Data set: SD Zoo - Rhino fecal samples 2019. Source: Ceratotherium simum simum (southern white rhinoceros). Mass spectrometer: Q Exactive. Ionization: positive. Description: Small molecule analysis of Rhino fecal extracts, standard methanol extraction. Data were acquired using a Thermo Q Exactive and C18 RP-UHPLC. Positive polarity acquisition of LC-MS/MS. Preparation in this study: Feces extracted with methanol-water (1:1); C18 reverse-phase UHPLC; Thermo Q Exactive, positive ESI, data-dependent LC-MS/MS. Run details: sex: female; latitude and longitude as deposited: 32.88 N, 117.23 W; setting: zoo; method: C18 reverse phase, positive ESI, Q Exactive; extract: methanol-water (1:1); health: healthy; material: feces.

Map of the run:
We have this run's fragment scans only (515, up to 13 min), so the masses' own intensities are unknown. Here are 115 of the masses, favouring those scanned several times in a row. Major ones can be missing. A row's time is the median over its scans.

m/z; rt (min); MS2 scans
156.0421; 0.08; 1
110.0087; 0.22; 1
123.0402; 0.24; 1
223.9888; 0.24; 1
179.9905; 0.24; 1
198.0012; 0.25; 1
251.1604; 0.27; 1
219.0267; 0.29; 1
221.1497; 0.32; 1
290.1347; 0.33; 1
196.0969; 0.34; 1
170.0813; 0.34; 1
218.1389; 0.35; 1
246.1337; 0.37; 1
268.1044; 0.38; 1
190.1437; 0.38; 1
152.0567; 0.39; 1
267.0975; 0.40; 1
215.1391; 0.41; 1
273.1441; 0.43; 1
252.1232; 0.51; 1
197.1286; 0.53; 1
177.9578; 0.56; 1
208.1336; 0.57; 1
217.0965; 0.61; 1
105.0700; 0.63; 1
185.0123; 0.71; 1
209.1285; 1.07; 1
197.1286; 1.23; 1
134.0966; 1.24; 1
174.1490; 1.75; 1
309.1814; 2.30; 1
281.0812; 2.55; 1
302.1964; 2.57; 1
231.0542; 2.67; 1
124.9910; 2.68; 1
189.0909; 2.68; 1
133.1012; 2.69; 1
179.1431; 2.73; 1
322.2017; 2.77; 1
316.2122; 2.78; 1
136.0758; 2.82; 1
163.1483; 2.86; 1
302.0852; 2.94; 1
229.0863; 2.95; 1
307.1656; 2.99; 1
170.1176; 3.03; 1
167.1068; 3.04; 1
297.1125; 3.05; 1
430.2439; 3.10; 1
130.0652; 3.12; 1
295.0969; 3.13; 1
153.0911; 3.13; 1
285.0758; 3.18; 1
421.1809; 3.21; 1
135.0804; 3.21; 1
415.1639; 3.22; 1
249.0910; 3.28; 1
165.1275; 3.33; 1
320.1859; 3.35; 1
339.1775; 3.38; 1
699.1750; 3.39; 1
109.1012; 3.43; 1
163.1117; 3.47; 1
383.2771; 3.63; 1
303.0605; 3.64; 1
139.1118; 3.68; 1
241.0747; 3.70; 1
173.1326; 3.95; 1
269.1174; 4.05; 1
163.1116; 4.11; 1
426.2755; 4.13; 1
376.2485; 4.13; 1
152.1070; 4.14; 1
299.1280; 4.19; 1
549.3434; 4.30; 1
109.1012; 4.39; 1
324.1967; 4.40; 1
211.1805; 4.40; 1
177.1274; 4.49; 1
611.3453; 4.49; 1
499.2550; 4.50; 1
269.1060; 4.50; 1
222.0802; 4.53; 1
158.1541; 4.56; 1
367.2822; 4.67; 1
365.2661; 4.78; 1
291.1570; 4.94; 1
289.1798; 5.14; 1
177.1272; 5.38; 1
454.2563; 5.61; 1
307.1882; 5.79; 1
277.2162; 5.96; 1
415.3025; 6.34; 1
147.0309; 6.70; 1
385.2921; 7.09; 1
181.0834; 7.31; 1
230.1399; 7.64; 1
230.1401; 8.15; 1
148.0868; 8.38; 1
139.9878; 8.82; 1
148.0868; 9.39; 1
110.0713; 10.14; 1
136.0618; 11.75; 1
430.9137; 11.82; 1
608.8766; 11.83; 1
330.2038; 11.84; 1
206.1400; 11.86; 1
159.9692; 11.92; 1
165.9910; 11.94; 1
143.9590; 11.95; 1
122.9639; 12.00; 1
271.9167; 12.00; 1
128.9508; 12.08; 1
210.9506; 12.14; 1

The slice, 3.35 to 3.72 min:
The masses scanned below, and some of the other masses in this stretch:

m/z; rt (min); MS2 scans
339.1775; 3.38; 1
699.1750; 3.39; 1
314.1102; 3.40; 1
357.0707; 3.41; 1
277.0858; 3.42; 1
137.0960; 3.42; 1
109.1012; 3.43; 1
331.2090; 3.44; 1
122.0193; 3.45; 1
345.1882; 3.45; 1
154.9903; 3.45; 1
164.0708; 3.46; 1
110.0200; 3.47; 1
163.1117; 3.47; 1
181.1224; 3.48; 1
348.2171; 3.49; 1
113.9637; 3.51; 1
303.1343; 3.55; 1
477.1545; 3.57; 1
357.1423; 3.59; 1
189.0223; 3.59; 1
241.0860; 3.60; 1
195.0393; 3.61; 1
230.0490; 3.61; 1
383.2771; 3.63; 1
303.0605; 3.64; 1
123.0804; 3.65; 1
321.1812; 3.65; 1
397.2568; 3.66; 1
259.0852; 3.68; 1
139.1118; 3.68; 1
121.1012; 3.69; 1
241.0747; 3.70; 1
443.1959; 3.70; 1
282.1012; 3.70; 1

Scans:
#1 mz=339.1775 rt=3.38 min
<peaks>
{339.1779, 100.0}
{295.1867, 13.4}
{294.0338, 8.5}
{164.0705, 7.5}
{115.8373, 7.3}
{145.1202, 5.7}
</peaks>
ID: Tentative composition C16H28NaO6+. A better scan would help confirm this.

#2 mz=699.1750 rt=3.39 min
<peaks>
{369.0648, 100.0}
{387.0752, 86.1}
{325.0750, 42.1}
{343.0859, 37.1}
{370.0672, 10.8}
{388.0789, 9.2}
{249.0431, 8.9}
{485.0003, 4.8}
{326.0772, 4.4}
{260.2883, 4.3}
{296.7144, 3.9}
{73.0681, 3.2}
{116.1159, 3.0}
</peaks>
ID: Tentative formulas, best first: C34H35O14S+, score 0.36.

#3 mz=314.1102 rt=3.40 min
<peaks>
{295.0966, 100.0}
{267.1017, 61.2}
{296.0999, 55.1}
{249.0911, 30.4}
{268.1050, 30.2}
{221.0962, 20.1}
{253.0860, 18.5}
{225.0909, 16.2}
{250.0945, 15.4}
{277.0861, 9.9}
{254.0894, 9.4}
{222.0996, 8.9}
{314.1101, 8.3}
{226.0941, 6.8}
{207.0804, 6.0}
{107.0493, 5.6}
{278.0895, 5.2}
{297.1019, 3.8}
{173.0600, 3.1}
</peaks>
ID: Mass differences fit H2O to 296.0999, CH2O2 + H2O to 250.0945. Low-mass fragments fit 107.0493 C7H7O+.

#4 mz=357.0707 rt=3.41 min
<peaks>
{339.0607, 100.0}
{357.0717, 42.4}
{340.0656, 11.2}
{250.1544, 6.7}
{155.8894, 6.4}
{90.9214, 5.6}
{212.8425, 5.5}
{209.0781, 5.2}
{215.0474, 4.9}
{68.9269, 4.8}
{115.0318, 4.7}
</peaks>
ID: Tentative formulas, best first: C14H19ClNaO7+, score 0.20. Mass differences fit H2O to 339.0607.

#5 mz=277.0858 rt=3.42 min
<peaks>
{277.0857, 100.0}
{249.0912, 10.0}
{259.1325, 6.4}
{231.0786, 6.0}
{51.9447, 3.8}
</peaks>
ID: [M+H]+ of C18H12O3; a weak lead is Tanshinone I, Cc1coc2c1C(=O)C(=O)c1c-2ccc2c(C)cccc12 or something close to it.

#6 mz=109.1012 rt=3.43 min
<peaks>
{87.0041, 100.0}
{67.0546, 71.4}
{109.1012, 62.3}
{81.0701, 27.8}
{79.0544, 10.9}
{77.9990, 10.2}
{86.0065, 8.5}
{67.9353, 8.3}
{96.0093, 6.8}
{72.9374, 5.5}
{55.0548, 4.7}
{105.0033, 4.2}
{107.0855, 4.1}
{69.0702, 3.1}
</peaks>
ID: The ion is C8H13+.
Fragment ions:
  m/z 55.0548 C4H7+ (C4H6 lost)
  m/z 67.0546 C5H7+ (C3H6 lost)
  m/z 79.0544 C6H7+ (C2H6 lost)
  m/z 81.0701 C6H9+ (C2H4 lost)
  m/z 109.1012 C8H13+ precursor

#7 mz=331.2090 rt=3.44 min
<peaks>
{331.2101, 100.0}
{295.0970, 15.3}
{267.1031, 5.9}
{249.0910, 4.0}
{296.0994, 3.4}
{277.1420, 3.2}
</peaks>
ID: The ion is C15H32NaO6+. This ion alone may not settle the call.

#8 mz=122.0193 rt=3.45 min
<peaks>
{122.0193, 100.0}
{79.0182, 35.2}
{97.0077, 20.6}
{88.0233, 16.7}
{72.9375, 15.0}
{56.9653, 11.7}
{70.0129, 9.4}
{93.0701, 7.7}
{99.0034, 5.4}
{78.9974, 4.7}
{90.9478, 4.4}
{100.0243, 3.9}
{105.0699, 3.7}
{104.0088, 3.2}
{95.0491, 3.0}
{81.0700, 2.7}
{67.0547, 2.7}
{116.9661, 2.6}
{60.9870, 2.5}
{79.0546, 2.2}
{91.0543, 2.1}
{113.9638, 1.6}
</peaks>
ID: Not annotated.

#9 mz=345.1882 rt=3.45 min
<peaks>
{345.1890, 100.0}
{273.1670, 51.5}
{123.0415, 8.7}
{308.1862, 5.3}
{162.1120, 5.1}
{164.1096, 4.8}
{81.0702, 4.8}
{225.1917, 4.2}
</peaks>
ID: Ion C15H30NaO7+, likely [M+Na]+ of C15H30O7; structure open.
Ranked candidates for C15H30O7 [M+Na]+:
  CCCCOCCOCCOCCOCCOCCC(=O)O 0.50
  CC(O)COC(C)COC(C)COC(C)COCCC(=O)O 0.06
  not listed 0.44
Fragment ions:
  m/z 81.0702 C6H9+
  m/z 123.0415 C5H8NaO2+
  m/z 273.1670 C12H26NaO5+ (C3H4O2 lost)
  m/z 345.1890 C15H30NaO7+ precursor

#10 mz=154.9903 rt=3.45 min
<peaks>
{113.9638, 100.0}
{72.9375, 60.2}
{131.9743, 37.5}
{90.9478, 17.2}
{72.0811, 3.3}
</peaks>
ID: Likely inorganic or metal-containing ion.

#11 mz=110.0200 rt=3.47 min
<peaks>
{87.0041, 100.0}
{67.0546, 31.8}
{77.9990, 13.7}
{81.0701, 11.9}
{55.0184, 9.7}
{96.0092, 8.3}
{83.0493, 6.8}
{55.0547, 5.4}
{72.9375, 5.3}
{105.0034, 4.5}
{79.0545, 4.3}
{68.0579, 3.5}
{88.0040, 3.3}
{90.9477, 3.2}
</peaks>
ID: Likely inorganic or metal-containing ion. A better scan would help confirm this.

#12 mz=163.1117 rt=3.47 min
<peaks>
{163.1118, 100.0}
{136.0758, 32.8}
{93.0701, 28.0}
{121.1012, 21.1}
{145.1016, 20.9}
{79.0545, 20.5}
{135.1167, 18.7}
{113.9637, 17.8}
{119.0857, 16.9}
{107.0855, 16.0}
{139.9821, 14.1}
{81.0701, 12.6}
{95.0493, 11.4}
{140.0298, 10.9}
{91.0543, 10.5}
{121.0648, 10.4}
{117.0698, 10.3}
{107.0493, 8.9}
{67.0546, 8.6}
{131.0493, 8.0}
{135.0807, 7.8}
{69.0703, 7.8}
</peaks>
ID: The ion is C11H15O+.
Fragment ions:
  m/z 67.0546 C5H7+ (C6H8O lost)
  m/z 69.0703 C5H9+ (C6H6O lost)
  m/z 79.0545 C6H7+ (C5H8O lost)
  m/z 81.0701 C6H9+ (C5H6O lost)
  m/z 91.0543 C7H7+ (C4H8O lost)
  m/z 93.0701 C7H9+ (C4H6O lost)
  m/z 95.0493 C6H7O+ (C5H8 lost)
  m/z 107.0493 C7H7O+ (C4H8 lost)
  m/z 107.0855 C8H11+ (C3H4O lost)
  m/z 117.0698 C9H9+ (C2H6O lost)
  m/z 119.0857 C9H11+ (C2H4O lost)
  m/z 121.0648 C8H9O+ (C3H6 lost)
  m/z 121.1012 C9H13+ (C2H2O lost)
  m/z 135.0807 C9H11O+ (C2H4 lost)
  m/z 135.1167 C10H15+ (CO lost)
  m/z 145.1016 C11H13+ (H2O lost)
  m/z 163.1118 C11H15O+ precursor

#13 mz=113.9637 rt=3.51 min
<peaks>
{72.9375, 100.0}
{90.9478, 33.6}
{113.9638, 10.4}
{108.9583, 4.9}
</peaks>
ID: Reads as iron adduct ion (FeC2H4NO+).

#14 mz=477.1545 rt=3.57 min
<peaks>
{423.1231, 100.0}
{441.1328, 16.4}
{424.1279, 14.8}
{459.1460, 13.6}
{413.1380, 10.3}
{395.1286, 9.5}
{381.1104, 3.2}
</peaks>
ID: Ion C27H25O8+, likely [M+H]+ of C27H24O8; structure open.
Fragment ions:
  m/z 395.1286 C26H19O4+
  m/z 413.1380 C26H21O5+ (CH2O2 + H2O lost)
  m/z 423.1231 C27H19O5+ (3 H2O lost)
  m/z 441.1328 C27H21O6+ (2 H2O lost)

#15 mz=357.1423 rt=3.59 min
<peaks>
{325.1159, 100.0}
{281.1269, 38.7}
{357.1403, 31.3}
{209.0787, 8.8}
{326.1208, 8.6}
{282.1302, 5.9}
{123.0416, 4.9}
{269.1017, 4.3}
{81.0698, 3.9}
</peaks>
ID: Ion C17H22N2NaO5+, likely [M+Na]+ of C17H22N2O5; structure open.
Fragment ions:
  m/z 123.0416 C5H8NaO2+
  m/z 209.0787 C9H14NaO4+ (C8H8N2O lost)
  m/z 281.1269 C15H18N2NaO2+ (C2H4O3 lost)
  m/z 325.1159 C16H18N2NaO4+ (CH4O lost)
  m/z 357.1403 C17H22N2NaO5+ precursor

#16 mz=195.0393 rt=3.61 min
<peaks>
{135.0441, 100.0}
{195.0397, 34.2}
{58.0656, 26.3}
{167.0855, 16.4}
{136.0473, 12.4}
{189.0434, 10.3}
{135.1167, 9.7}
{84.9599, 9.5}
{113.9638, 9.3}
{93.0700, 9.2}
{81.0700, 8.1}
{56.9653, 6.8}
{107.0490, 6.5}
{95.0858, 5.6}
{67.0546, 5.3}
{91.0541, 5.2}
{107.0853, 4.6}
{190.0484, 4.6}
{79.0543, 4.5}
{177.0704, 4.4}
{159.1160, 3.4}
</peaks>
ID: No confident match or formula.

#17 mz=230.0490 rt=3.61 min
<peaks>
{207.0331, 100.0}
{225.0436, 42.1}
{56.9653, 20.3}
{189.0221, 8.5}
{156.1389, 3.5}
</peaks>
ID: Likely siloxane background ion.

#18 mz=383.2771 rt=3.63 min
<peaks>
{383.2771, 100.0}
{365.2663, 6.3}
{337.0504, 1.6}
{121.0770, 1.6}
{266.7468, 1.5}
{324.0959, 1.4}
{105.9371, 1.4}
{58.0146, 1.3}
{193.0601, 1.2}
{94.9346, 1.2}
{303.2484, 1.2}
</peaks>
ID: Tentative composition C20H40NaO5+. A better scan would help confirm this.

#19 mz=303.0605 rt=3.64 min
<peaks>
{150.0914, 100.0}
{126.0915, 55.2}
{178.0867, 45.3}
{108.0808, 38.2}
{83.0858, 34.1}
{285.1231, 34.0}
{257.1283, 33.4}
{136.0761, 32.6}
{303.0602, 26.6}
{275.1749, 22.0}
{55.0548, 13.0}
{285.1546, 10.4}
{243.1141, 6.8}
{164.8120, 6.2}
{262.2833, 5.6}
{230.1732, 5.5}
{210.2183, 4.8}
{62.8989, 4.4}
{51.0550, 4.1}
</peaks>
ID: Low-mass fragments fit 136.0761 C8H10NO+, 108.0808 C7H10N+, 83.0858 C6H11+, 55.0548 C4H7+. Possible markers: 136.0761 (tyrosine immonium).

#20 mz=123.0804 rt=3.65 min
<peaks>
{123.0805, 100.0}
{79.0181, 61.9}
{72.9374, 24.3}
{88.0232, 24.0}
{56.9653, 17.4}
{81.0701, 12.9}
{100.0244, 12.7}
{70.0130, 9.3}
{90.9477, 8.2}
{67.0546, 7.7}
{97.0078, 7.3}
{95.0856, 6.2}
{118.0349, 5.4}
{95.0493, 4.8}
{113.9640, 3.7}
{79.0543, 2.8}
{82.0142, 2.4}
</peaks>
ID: Ion C8H11O+, likely [M+H]+ of C8H10O; structure open.

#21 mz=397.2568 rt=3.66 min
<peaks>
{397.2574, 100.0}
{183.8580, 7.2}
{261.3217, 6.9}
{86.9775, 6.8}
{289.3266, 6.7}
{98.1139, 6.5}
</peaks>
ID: Tentative composition C20H38NaO6+. A better scan would help confirm this.

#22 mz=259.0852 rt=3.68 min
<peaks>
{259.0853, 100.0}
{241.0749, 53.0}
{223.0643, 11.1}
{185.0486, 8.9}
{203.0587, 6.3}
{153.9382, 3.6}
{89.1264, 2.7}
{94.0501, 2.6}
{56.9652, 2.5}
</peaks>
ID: Likely metal adduct ion.

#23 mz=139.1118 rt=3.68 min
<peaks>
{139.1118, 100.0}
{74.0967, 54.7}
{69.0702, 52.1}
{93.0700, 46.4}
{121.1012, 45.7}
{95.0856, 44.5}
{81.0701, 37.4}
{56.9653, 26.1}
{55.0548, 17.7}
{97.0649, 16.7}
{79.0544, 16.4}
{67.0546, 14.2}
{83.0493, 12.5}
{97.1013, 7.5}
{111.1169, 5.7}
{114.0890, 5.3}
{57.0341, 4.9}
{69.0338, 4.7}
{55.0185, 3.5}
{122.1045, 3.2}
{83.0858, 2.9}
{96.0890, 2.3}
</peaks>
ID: The ion is C9H15O+.
Ranked candidates:
  Trans,cis-2,6-Nonadienal, CCC=CCCC=CC=O as [M+H]+ 0.10
  4-Hydroxynonenal, CCCCCC(O)C=CC=O as [M+H-H2O]+ 0.05
  2-prop-2-enylcyclohexan-1-one, C=CCC1CCCCC1=O as [M+H]+ 0.03
  not listed 0.82
Fragment ions:
  m/z 55.0185 C3H3O+ (C6H12 lost)
  m/z 55.0548 C4H7+ (C5H8O lost)
  m/z 57.0341 C3H5O+ (C6H10 lost)
  m/z 67.0546 C5H7+ (C4H8O lost)
  m/z 69.0338 C4H5O+ (C5H10 lost)
  m/z 69.0702 C5H9+ (C4H6O lost)
  m/z 79.0544 C6H7+ (C3H8O lost)
  m/z 81.0701 C6H9+ (C3H6O lost)
  m/z 83.0493 C5H7O+ (C4H8 lost)
  m/z 83.0858 C6H11+ (C3H4O lost)
  m/z 93.0700 C7H9+ (C2H6O lost)
  m/z 95.0856 C7H11+ (C2H4O lost)
  m/z 97.0649 C6H9O+ (C3H6 lost)
  m/z 97.1013 C7H13+ (C2H2O lost)
  m/z 111.1169 C8H15+ (CO lost)
  m/z 121.1012 C9H13+ (H2O lost)
  m/z 139.1118 C9H15O+ precursor

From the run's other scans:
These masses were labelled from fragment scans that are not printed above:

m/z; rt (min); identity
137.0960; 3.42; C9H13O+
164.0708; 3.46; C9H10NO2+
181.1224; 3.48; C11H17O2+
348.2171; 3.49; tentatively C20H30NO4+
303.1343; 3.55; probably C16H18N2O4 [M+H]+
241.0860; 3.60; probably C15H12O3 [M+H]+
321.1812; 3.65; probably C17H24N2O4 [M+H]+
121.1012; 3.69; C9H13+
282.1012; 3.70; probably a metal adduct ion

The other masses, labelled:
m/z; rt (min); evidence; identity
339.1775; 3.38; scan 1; tentatively C16H28NaO6+
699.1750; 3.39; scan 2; unknown
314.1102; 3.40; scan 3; unknown
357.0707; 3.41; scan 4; unknown
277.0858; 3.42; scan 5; tentatively Tanshinone I or an isomer, C18H12O3 [M+H]+
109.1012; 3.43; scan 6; C8H13+
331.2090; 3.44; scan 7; probably C15H32NaO6+
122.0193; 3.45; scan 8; unknown
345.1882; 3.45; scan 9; probably C15H30O7 [M+Na]+
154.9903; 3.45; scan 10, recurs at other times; probably an inorganic or metal-containing ion (perhaps background, or a peak's tail)
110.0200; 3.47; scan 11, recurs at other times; probably an inorganic or metal-containing ion (perhaps background, or a peak's tail)
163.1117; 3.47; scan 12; C11H15O+
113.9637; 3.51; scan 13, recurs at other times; probably an iron adduct ion (perhaps background, or a peak's tail)
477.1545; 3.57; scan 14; probably C27H24O8 [M+H]+
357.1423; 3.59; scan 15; probably C17H22N2O5 [M+Na]+
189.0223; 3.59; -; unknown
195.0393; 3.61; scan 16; unknown
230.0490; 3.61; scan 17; probably a siloxane background ion
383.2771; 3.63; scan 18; tentatively C20H40NaO5+
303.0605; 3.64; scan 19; unknown
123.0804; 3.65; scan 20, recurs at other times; probably C8H10O [M+H]+ (perhaps background, or a peak's tail)
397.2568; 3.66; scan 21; tentatively C20H38NaO6+
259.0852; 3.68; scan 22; probably a metal adduct ion
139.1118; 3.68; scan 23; C9H15O+
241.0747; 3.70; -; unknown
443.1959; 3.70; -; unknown